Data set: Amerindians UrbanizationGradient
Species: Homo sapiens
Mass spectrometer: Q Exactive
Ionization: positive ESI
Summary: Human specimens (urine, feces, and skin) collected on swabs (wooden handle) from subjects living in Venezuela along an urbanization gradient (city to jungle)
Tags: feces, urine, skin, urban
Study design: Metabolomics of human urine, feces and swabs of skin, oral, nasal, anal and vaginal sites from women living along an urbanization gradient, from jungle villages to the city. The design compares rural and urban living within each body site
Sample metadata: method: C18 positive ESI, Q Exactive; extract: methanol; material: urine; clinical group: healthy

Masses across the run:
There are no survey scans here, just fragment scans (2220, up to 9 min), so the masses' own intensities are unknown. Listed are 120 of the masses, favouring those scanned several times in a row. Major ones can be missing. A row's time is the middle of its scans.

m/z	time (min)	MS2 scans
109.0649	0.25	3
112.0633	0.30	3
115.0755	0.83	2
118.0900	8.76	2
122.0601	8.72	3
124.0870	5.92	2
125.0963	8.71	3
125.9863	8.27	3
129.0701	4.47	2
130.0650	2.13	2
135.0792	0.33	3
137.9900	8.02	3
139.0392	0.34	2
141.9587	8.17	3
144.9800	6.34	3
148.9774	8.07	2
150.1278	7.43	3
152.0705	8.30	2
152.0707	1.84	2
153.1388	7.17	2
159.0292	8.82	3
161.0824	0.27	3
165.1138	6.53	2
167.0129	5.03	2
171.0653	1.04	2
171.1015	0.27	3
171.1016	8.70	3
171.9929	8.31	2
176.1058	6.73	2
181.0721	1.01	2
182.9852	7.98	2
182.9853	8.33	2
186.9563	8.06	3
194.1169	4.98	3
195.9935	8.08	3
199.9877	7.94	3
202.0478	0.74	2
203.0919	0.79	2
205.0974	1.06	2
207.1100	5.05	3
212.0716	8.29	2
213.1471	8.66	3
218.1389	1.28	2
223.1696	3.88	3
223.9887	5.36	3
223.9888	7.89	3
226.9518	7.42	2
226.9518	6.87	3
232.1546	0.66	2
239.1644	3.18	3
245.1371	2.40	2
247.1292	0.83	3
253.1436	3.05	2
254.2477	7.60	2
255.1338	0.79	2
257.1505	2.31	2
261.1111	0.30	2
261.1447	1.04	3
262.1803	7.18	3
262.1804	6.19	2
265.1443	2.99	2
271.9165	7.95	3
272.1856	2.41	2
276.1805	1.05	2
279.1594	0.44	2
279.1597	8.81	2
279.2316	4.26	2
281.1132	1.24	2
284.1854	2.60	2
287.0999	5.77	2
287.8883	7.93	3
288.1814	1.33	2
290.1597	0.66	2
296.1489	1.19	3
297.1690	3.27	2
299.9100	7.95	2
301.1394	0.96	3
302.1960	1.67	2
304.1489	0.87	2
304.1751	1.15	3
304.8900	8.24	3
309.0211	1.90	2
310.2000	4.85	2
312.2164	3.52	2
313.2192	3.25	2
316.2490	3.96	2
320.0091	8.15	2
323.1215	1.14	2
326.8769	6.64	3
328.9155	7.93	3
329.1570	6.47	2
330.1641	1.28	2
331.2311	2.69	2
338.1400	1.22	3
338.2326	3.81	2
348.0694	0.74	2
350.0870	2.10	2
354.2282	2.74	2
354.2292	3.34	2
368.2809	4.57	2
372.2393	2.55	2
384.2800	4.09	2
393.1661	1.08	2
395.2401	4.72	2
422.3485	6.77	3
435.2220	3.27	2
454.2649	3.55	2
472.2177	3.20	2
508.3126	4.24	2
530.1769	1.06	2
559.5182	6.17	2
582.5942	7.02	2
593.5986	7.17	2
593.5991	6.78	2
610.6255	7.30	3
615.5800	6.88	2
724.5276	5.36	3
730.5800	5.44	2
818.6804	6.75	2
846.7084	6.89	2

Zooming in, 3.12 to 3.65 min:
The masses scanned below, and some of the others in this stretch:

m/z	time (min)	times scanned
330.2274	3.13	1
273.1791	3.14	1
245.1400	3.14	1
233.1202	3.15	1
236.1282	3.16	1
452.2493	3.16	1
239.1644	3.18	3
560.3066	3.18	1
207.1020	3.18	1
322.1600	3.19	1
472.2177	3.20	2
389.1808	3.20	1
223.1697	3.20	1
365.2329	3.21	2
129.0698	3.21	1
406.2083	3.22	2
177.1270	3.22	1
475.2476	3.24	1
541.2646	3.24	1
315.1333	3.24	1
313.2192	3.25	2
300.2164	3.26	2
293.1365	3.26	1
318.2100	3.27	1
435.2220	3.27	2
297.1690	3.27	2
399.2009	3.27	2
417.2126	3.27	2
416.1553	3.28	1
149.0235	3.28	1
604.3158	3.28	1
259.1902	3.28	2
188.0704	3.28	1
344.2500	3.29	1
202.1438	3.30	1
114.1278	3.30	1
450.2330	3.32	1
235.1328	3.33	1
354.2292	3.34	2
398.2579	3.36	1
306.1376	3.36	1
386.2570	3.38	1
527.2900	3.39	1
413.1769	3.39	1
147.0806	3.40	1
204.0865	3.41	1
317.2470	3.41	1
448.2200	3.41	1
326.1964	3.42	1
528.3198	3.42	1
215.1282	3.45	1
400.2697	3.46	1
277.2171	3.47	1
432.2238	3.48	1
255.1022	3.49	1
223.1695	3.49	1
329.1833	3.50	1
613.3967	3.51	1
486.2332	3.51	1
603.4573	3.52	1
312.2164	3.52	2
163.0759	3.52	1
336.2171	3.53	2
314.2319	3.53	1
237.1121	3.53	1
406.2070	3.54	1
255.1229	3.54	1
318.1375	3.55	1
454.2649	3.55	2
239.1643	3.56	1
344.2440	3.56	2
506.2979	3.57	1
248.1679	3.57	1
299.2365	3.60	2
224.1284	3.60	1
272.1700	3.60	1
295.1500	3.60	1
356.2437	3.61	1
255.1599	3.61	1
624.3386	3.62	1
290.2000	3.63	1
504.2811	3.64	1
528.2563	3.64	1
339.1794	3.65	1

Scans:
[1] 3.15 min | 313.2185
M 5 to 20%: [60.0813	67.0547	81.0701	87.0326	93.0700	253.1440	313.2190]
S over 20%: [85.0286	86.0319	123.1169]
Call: Fragments with one fitting formula: 123.1169 C9H15+, 93.0700 C7H9+, 85.0286 C4H5O2+, 81.0701 C6H9+, 67.0547 C5H7+, 60.0813 C3H10N+. Often a marker: 85.0286 (the acylcarnitine marker); isomers are possible.

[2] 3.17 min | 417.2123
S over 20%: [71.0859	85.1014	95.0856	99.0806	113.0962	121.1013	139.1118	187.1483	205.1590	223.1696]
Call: Likely formula C20H32O9 ([M+H]+, ion C20H33O9+).
Fragment ions: 71.0859 C5H11+ | 85.1014 C6H13+ | 95.0856 C7H11+ | 99.0806 C6H11O+ | 113.0962 C7H13O+ | 121.1013 C9H13+ | 139.1118 C9H15O+ | 187.1483 C14H19+ | 205.1590 C14H21O+ | 223.1696 C14H23O2+

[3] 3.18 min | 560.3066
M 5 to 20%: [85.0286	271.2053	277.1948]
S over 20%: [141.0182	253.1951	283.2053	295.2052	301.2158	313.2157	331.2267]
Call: Likely formula C27H42O11 ([M+NH4]+, ion C27H46NO11+). Likely class: Steroids and steroid derivatives.
Fragment ions: 85.0286 C4H5O2+ | 141.0182 C6H5O4+ | 253.1951 C19H25+ | 271.2053 C19H27O+ | 277.1948 C21H25+ | 283.2053 C20H27O+ | 295.2052 C21H27O+ | 301.2158 C20H29O2+ | 331.2267 C21H31O3+
Structure candidates for C27H42O11 [M+NH4]+, most likely first: CC12CCC(OC3OC(C(=O)O)C(O)C(O)C3O)CC1CCC1C2C(O)CC2(C)C1CCC2(O)C(=O)CO, p=0.12 | Cortolone-3-glucuronide, CC12CC(OC3OC(C(=O)O)C(O)C(O)C3O)CCC1CCC1C2C(=O)CC2(C)C1CCC2(O)C(O)CO, p=0.09 | not listed, p=0.79

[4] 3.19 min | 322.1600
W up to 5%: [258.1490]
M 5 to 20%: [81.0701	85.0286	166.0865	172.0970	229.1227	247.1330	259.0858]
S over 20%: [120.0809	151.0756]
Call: Fragments with one fitting formula: 120.0809 C8H10N+, 85.0286 C4H5O2+, 81.0701 C6H9+. Often a marker: 120.0809 (phenylalanine immonium); isomers are possible.

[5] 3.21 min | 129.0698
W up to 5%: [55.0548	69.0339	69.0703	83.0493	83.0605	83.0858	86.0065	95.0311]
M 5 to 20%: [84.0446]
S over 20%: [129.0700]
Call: Best ion formula, uncertain: C10H9+.

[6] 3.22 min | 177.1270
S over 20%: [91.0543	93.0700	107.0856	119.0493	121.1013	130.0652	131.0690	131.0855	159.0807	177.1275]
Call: The ion is C12H17O+. Possibly formed in the source.
Fragment ions: 91.0543 C7H7+ loss of C5H10O | 93.0700 C7H9+ loss of C5H8O | 107.0856 C8H11+ loss of C4H6O | 119.0493 C8H7O+ loss of C4H10 | 121.1013 C9H13+ loss of C3H4O | 131.0855 C10H11+ loss of C2H6O | 177.1275 precursor

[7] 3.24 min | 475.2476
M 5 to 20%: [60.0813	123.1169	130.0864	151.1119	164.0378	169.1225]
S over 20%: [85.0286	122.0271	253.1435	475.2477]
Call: Likely formula C22H38N2O7S ([M+H]+, ion C22H39N2O7S+).
Fragment ions: 60.0813 C3H10N+ | 85.0286 C4H5O2+ | 122.0271 C3H8NO2S+ | 123.1169 C9H15+ | 130.0864 C6H12NO2+ | 151.1119 C10H15O+ | 164.0378 C5H10NO3S+ | 169.1225 C10H17O2+ | 253.1435 C14H21O4+ | 475.2477 precursor
Structure candidates for C22H38N2O7S [M+H]+, most likely first: CCCCCC=CC(CC(=O)OC(CC(=O)[O-])C[N+](C)(C)C)SCC(NC(C)=O)C(=O)O (in silico), p=0.15 | not listed, p=0.85

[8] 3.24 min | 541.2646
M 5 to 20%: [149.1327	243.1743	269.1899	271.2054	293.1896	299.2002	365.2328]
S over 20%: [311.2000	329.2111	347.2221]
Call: Tentatively CC12CCC(OC3OC(C(=O)O)C(O)C(O)C3O)CC1CCC1C2C(=O)CC2(C)C1CCC2(O)C(=O)CO or a related isomer (C27H40O11, [M+H]+). Likely class: Steroids and steroid derivatives.
Fragment ions: 149.1327 C11H17+ | 243.1743 C17H23O+ | 269.1899 C19H25O+ | 271.2054 C19H27O+ | 293.1896 C21H25O+ | 299.2002 C20H27O2+ | 311.2000 C21H27O2+ | 329.2111 C21H29O3+ | 347.2221 C21H31O4+ | 365.2328 C21H33O5+
Structure candidates for C27H40O11 [M+H]+, most likely first: CC12CCC(OC3OC(C(=O)O)C(O)C(O)C3O)CC1CCC1C2C(=O)CC2(C)C1CCC2(O)C(=O)CO, p=0.33 | CC12CCC(O)CC1CCC1C2C(=O)CC2(C)C1CCC2(O)C(=O)COC1OC(C(=O)O)C(O)C(O)C1O, p=0.23 | not listed, p=0.44

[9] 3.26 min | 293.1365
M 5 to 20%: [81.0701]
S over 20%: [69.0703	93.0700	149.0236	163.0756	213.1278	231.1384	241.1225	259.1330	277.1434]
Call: Best ion formula, uncertain: C16H21O5+. This scan alone may not settle the call.
Fragment ions: 69.0703 C5H9+ | 81.0701 C6H9+ | 93.0700 C7H9+ | 149.0236 C8H5O3+ | 163.0756 C10H11O2+ | 213.1278 C15H17O+ loss of CH4O4 | 231.1384 C15H19O2+ loss of CH2O3

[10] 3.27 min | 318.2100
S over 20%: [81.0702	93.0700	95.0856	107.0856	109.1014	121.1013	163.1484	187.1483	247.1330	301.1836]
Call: Likely formula C16H28O3S ([M+NH4]+, ion C16H32NO3S+).
Fragment ions: 81.0702 C6H9+ | 93.0700 C7H9+ | 95.0856 C7H11+ | 107.0856 C8H11+ | 109.1014 C8H13+ | 121.1013 C9H13+ | 163.1484 C12H19+ | 187.1483 C14H19+ | 301.1836 C16H29O3S+ loss of NH3

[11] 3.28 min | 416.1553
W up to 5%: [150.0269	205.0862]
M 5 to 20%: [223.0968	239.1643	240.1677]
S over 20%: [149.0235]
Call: Tentatively CCCCOC(=O)c1ccccc1C(=O)OC1OC(C(=O)O)C(O)C(O)C1O or a related isomer (C18H22O10, [M+NH4]+). Likely class: Organooxygen compounds.
Fragment ions: 149.0235 C8H5O3+ | 205.0862 C12H13O3+ | 223.0968 C12H15O4+ | 239.1643 C14H23O3+

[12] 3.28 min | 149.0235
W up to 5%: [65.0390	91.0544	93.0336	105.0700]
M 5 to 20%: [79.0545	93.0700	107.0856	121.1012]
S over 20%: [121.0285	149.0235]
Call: The ion is C8H5O3+.

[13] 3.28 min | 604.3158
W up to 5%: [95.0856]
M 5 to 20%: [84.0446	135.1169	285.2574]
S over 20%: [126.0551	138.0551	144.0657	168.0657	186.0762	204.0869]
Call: Candidate ion formulas, none certain: C29H50NO10S+ 0.57. Assuming C29H50NO10S+: peaks explained: 285.2574 C21H33+, 204.0869 C8H14NO5+, 186.0762 C8H12NO4+, 168.0657 C8H10NO3+, 144.0657 C6H10NO3+, 138.0551 C7H8NO2+, 135.1169 C10H15+, 126.0551 C6H8NO2+, 95.0856 C7H11+, 84.0446 C4H6NO+.

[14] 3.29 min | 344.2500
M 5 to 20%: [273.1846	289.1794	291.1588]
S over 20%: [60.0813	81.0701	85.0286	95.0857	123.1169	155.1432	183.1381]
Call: Fragments with one fitting formula: 123.1169 C9H15+, 95.0857 C7H11+, 85.0286 C4H5O2+, 81.0701 C6H9+, 60.0813 C3H10N+. Often a marker: 85.0286 (the acylcarnitine marker); isomers are possible.

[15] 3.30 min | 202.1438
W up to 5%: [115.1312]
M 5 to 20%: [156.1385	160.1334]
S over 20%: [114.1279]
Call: Likely N-Acetylaminooctanoic acid, CCCCCCC(NC(C)=O)C(=O)O (C10H19NO3, [M+H]+). Likely class: Carboxylic acids and derivatives.
Fragment ions: 114.1279 C7H16N+ loss of C3H4O3 | 156.1385 C9H18NO+ loss of CH2O2 | 160.1334 C8H18NO2+ loss of C2H2O
Structure candidates for C10H19NO3 [M+H]+, most likely first: N-Acetylaminooctanoic acid, CCCCCCC(NC(C)=O)C(=O)O, p=0.73 | not listed, p=0.27

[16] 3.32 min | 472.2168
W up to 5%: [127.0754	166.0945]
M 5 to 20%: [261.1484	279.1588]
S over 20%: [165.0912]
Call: [M+NH4]+ of C22H30O10; probably alpha-CEHC glucuronide, Cc1c(C)c2c(c(C)c1OC1OC(C(=O)O)C(O)C(O)C1O)CCC(C)(CCC(=O)O)O2 or a near isomer. Likely class: Organooxygen compounds.
Fragment ions: 165.0912 C10H13O2+ | 261.1484 C16H21O3+ | 279.1588 C16H23O4+
Structure candidates for C22H30O10 [M+NH4]+, most likely first: alpha-CEHC glucuronide, Cc1c(C)c2c(c(C)c1OC1OC(C(=O)O)C(O)C(O)C1O)CCC(C)(CCC(=O)O)O2, p=0.36 | not listed, p=0.64

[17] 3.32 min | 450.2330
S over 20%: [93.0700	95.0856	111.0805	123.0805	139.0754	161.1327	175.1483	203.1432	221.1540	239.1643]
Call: Likely formula C20H32O10 ([M+NH4]+, ion C20H36NO10+). This scan alone may not settle the call.
Fragment ions: 93.0700 C7H9+ | 95.0856 C7H11+ | 111.0805 C7H11O+ | 123.0805 C8H11O+ | 139.0754 C8H11O2+ | 161.1327 C12H17+ | 175.1483 C13H19+ | 203.1432 C14H19O+ | 221.1540 C14H21O2+ | 239.1643 C14H23O3+

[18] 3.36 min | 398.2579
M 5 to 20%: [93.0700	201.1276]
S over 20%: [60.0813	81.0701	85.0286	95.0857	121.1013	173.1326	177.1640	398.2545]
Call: Fragments with one fitting formula: 173.1326 C13H17+, 121.1013 C9H13+, 95.0857 C7H11+, 93.0700 C7H9+, 85.0286 C4H5O2+, 81.0701 C6H9+, 60.0813 C3H10N+. Often a marker: 85.0286 (the acylcarnitine marker); isomers are possible.

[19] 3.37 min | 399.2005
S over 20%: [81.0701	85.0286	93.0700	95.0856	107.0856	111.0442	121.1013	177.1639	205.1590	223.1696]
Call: Comes out with scan 2, and together they fit one molecule, C20H32O9, as [M+H]+ there and [M+H-H2O]+ here. So this ion is probably C20H31O8+.
Fragment ions: 81.0701 C6H9+ | 85.0286 C4H5O2+ | 93.0700 C7H9+ | 95.0856 C7H11+ | 107.0856 C8H11+ | 111.0442 C6H7O2+ | 121.1013 C9H13+ | 177.1639 C13H21+ | 205.1590 C14H21O+ | 223.1696 C14H23O2+

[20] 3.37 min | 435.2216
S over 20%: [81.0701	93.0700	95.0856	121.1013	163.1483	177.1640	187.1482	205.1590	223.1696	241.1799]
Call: Best ion formula, uncertain: C20H35O10+. This ion alone may not settle the call.
Fragment ions: 81.0701 C6H9+ | 93.0700 C7H9+ | 95.0856 C7H11+ | 121.1013 C9H13+ | 163.1483 C12H19+ | 177.1640 C13H21+ | 187.1482 C14H19+ | 205.1590 C14H21O+ | 223.1696 C14H23O2+ | 241.1799 C14H25O3+

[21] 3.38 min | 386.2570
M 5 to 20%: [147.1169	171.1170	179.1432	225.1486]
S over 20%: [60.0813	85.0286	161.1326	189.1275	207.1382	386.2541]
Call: Likely formula C20H35NO6 ([M+H]+, ion C20H36NO6+).
Fragment ions: 60.0813 C3H10N+ | 85.0286 C4H5O2+ | 147.1169 C11H15+ | 161.1326 C12H17+ | 171.1170 C13H15+ | 179.1432 C12H19O+ | 189.1275 C13H17O+ | 207.1382 C13H19O2+ | 225.1486 C13H21O3+ | 386.2541 precursor

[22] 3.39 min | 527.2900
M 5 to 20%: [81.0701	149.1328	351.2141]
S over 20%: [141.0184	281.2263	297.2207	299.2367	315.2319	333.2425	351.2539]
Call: Fragments with one fitting formula: 149.1328 C11H17+, 81.0701 C6H9+. Candidate ion formulas, none certain: C25H43N4O6S+ 0.13.

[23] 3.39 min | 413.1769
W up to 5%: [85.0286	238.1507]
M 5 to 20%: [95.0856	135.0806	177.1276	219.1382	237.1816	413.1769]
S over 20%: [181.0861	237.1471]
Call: Best ion formula, uncertain: C18H30NaO9+. This ion alone may not settle the call.
Fragment ions: 85.0286 C4H5O2+ | 95.0856 C7H11+ | 135.0806 C9H11O+ | 177.1276 C12H17O+ | 181.0861 C10H13O3+ | 219.1382 C14H19O2+ | 237.1471 C12H22NaO3+ | 237.1816 C13H26NaO2+ | 413.1769 precursor

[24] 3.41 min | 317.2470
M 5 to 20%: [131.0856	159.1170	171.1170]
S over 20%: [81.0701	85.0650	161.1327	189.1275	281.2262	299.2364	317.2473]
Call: Formula C21H32O2, ion [M+H]+. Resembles pregnenolone (CC(=O)C1CCC2C3CC=C4CC(O)CCC4(C)C3CCC12C) but not peak for peak; possibly an isomer.
Fragment ions: 81.0701 C6H9+ | 85.0650 C5H9O+ | 131.0856 C10H11+ | 159.1170 C12H15+ | 161.1327 C12H17+ | 171.1170 C13H15+ | 281.2262 C21H29+ loss of 2 H2O | 299.2364 C21H31O+ loss of H2O | 317.2473 precursor

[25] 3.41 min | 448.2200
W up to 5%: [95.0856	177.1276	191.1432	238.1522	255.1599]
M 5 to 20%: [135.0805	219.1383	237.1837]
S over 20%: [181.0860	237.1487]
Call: Best ion formula, uncertain: C20H34NO10+.
Fragment ions: 135.0805 C9H11O+ | 177.1276 C12H17O+ | 181.0860 C10H13O3+ | 191.1432 C13H19O+ | 219.1383 C14H19O2+ | 237.1487 C14H21O3+

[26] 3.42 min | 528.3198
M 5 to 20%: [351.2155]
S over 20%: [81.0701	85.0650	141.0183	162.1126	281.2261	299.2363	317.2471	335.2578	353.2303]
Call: Best ion formula, uncertain: C27H46NO9+. This scan alone may not settle the call.
Fragment ions: 81.0701 C6H9+ | 85.0650 C5H9O+ | 141.0183 C6H5O4+ | 162.1126 C7H16NO3+ | 281.2261 C21H29+ | 299.2363 C21H31O+ | 317.2471 C21H33O2+ | 335.2578 C21H35O3+ | 351.2155 C20H31O5+

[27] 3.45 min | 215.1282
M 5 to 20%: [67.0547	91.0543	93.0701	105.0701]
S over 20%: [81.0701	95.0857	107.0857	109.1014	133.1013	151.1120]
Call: Likely formula C11H18O4 ([M+H]+, ion C11H19O4+).
Fragment ions: 67.0547 C5H7+ | 81.0701 C6H9+ | 91.0543 C7H7+ | 93.0701 C7H9+ | 95.0857 C7H11+ | 105.0701 C8H9+ | 107.0857 C8H11+ | 109.1014 C8H13+ | 133.1013 C10H13+ | 151.1120 C10H15O+ loss of CH2O2 + H2O

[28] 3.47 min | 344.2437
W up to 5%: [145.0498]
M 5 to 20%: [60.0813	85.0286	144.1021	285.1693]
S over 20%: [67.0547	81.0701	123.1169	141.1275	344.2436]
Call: Likely formula C18H33NO5 ([M+H]+, ion C18H34NO5+).
Fragment ions: 60.0813 C3H10N+ | 67.0547 C5H7+ | 81.0701 C6H9+ | 85.0286 C4H5O2+ | 123.1169 C9H15+ | 141.1275 C9H17O+ | 144.1021 C7H14NO2+ | 145.0498 C6H9O4+ | 285.1693 C15H25O5+ loss of C3H9N | 344.2436 precursor

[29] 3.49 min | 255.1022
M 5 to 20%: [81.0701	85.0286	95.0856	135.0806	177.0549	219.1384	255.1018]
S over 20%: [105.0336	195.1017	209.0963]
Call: Tentatively Ketoprofen, CC(C(=O)O)c1cccc(C(=O)c2ccccc2)c1 (C16H14O3, [M+H]+). Likely class: Benzene and substituted derivatives.
Fragment ions: 81.0701 C6H9+ | 85.0286 C4H5O2+ | 105.0336 C7H5O+ | 135.0806 C9H11O+ | 177.0549 C10H9O3+ loss of C6H6 | 209.0963 C15H13O+ loss of CH2O2 | 255.1018 precursor
Structure candidates for C16H14O3 [M+H]+, most likely first: Ketoprofen, CC(C(=O)O)c1cccc(C(=O)c2ccccc2)c1, p=0.69 | not listed, p=0.31

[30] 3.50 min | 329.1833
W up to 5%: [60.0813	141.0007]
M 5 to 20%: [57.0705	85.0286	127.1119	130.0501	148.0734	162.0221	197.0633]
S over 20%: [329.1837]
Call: Fragments with one fitting formula: 130.0501 C5H8NO3+, 85.0286 C4H5O2+, 60.0813 C3H10N+, 57.0705 C4H9+. Often a marker: 85.0286 (the acylcarnitine marker); isomers are possible.

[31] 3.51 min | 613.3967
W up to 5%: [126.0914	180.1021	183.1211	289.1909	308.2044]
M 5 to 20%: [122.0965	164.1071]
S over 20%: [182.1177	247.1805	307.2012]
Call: Possibly a dimer of the ion at 307.2012. Fragments with one fitting formula: 122.0965 C8H12N+. Candidate ion formulas, none certain: C34H53N4O6+ 0.09.

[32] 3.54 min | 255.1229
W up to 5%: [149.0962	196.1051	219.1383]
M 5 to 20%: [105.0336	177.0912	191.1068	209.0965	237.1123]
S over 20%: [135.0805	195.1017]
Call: Tentatively 3,4-dimethyl-5-carboxyethyl-2-furanbutanoic acid, Cc1c(CCCC(=O)O)oc(CCC(=O)O)c1C or a related isomer (C13H18O5, [M+H]+).
Fragment ions: 105.0336 C7H5O+ | 135.0805 C9H11O+ | 177.0912 C11H13O2+ loss of C2H6O3 | 191.1068 C12H15O2+ loss of CH2O2 + H2O | 195.1017 C11H15O3+ loss of C2H4O2 | 237.1123 C13H17O4+ loss of H2O
Structure candidates for C13H18O5 [M+H]+, most likely first: 3,4-dimethyl-5-carboxyethyl-2-furanbutanoic acid, Cc1c(CCCC(=O)O)oc(CCC(=O)O)c1C, p=0.33 | 4-methyl-5-carboxyethyl-2-furanpentanoic acid, Cc1cc(CCCCC(=O)O)oc1CCC(=O)O, p=0.19 | not listed, p=0.48

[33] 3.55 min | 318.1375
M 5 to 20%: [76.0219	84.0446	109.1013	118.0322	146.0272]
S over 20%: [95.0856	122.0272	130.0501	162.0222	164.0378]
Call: Best ion formula, uncertain: C14H24NO5S+.
Fragment ions: 76.0219 C2H6NS+ | 84.0446 C4H6NO+ | 95.0856 C7H11+ | 109.1013 C8H13+ | 118.0322 C4H8NOS+ | 122.0272 C3H8NO2S+ | 130.0501 C5H8NO3+ | 146.0272 C5H8NO2S+ | 162.0222 C5H8NO3S+ | 164.0378 C5H10NO3S+

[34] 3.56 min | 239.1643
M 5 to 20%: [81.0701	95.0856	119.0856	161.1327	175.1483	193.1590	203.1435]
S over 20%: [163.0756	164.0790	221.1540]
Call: The ion is C14H23O3+.
Fragment ions: 81.0701 C6H9+ | 95.0856 C7H11+ | 119.0856 C9H11+ | 161.1327 C12H17+ loss of C2H6O3 | 175.1483 C13H19+ loss of CH2O2 + H2O | 193.1590 C13H21O+ loss of CH2O2 | 203.1435 C14H19O+ loss of 2 H2O | 221.1540 C14H21O2+ loss of H2O

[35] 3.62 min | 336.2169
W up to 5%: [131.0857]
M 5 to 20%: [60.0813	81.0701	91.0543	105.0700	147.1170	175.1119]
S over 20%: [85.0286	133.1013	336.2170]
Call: Tentatively the lipid CAR 12:4 (C19H29NO4, [M+H]+).
Fragment ions: 60.0813 C3H10N+ | 81.0701 C6H9+ | 85.0286 C4H5O2+ | 91.0543 C7H7+ | 105.0700 C8H9+ | 131.0857 C10H11+ | 133.1013 C10H13+ | 147.1170 C11H15+ | 175.1119 C12H15O+ | 336.2170 precursor

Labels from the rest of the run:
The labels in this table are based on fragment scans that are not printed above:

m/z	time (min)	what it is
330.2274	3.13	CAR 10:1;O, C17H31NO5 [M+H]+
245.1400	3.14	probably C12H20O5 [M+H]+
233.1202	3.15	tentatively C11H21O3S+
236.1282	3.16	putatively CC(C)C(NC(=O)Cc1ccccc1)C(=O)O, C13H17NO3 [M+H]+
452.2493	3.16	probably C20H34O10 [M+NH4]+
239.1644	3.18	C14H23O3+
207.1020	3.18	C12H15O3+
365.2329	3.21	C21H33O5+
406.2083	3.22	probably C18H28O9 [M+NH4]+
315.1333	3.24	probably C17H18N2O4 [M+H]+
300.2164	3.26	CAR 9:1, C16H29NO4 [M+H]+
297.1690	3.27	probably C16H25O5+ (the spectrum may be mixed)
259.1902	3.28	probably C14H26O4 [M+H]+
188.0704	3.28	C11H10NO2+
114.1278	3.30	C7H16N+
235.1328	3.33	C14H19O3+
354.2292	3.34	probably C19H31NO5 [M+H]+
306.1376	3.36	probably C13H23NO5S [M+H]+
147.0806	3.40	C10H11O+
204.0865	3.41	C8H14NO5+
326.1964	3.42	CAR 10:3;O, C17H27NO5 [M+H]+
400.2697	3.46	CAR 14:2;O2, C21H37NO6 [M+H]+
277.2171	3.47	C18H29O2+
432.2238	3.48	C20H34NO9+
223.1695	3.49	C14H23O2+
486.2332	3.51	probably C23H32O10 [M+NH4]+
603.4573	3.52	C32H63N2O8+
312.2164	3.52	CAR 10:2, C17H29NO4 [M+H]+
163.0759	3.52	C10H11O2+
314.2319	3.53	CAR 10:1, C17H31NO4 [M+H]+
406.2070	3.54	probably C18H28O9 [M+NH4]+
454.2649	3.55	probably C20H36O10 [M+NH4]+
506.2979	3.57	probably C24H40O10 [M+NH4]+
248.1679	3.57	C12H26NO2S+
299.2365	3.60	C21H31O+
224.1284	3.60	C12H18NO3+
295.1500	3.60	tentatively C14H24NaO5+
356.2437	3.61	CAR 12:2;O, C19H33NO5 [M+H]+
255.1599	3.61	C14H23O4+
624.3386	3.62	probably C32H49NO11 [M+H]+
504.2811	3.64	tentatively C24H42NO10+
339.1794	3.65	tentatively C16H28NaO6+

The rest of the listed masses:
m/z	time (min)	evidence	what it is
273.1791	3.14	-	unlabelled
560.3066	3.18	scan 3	probably C27H42O11 [M+NH4]+
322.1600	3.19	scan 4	unlabelled
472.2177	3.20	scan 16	likely alpha-CEHC glucuronide or an isomer, C22H30O10 [M+NH4]+
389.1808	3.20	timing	probably [M+H]+ of the molecule that gives 406.2083 (C18H28O9)
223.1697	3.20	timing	probably [M+H-2H2O]+ of the molecule that gives 259.1902 (C14H26O4)
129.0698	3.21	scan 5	tentatively C10H9+
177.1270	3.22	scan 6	C12H17O+
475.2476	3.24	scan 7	probably C22H38N2O7S [M+H]+
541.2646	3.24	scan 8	tentatively CC12CCC(OC3OC(C(=O)O)C(O)C(O)C3O)CC1CCC1C2C(=O)CC2(C)C1CCC2(O)C(=O)CO or an isomer, C27H40O11 [M+H]+
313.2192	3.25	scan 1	unlabelled
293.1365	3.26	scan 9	tentatively C16H21O5+
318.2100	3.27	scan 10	probably C16H28O3S [M+NH4]+
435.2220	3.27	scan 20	tentatively C20H35O10+
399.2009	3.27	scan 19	tentatively C20H31O8+
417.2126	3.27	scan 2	probably C20H32O9 [M+H]+
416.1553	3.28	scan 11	tentatively CCCCOC(=O)c1ccccc1C(=O)OC1OC(C(=O)O)C(O)C(O)C1O or an isomer, C18H22O10 [M+NH4]+, usually a lab contaminant
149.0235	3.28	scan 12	probably C8H5O3+
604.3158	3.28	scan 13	unlabelled
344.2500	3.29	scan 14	unlabelled
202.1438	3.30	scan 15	likely N-Acetylaminooctanoic acid, C10H19NO3 [M+H]+
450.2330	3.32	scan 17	probably C20H32O10 [M+NH4]+
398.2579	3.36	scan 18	unlabelled
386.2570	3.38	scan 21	probably C20H35NO6 [M+H]+
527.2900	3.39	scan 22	unlabelled
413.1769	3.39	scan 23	tentatively C18H30NaO9+
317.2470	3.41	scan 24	tentatively pregnenolone or an isomer, C21H32O2 [M+H]+
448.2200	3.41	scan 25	tentatively C20H34NO10+
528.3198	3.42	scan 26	tentatively C27H46NO9+
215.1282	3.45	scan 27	probably C11H18O4 [M+H]+
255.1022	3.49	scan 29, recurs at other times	tentatively Ketoprofen, C16H14O3 [M+H]+ (perhaps background, or a peak's tail)
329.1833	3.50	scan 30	unlabelled
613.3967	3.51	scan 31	unlabelled
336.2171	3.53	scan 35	tentatively CAR 12:4, C19H29NO4 [M+H]+
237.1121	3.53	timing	probably [M+H-H2O]+ of the molecule that gives 255.1229 (C13H18O5)
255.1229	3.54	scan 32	tentatively 3,4-dimethyl-5-carboxyethyl-2-furanbutanoic acid or an isomer, C13H18O5 [M+H]+
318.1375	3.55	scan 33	tentatively C14H24NO5S+
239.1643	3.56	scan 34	C14H23O3+
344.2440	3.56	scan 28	probably C18H33NO5 [M+H]+
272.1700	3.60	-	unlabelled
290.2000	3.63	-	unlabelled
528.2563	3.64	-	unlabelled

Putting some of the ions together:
- At 3.22 min, 2 masses probably come from one molecule, C18H28O9: 406.2083 [M+NH4]+ and 389.1808 [M+H]+.
- At 3.28 min, 2 masses probably come from one molecule, C14H26O4: 259.1902 [M+H]+ and 223.1697 [M+H-2H2O]+.
- At 3.54 min, 2 masses probably come from one molecule, tentatively 3,4-dimethyl-5-carboxyethyl-2-furanbutanoic acid or an isomer (C13H18O5): 255.1229 [M+H]+ and 237.1121 [M+H-H2O]+.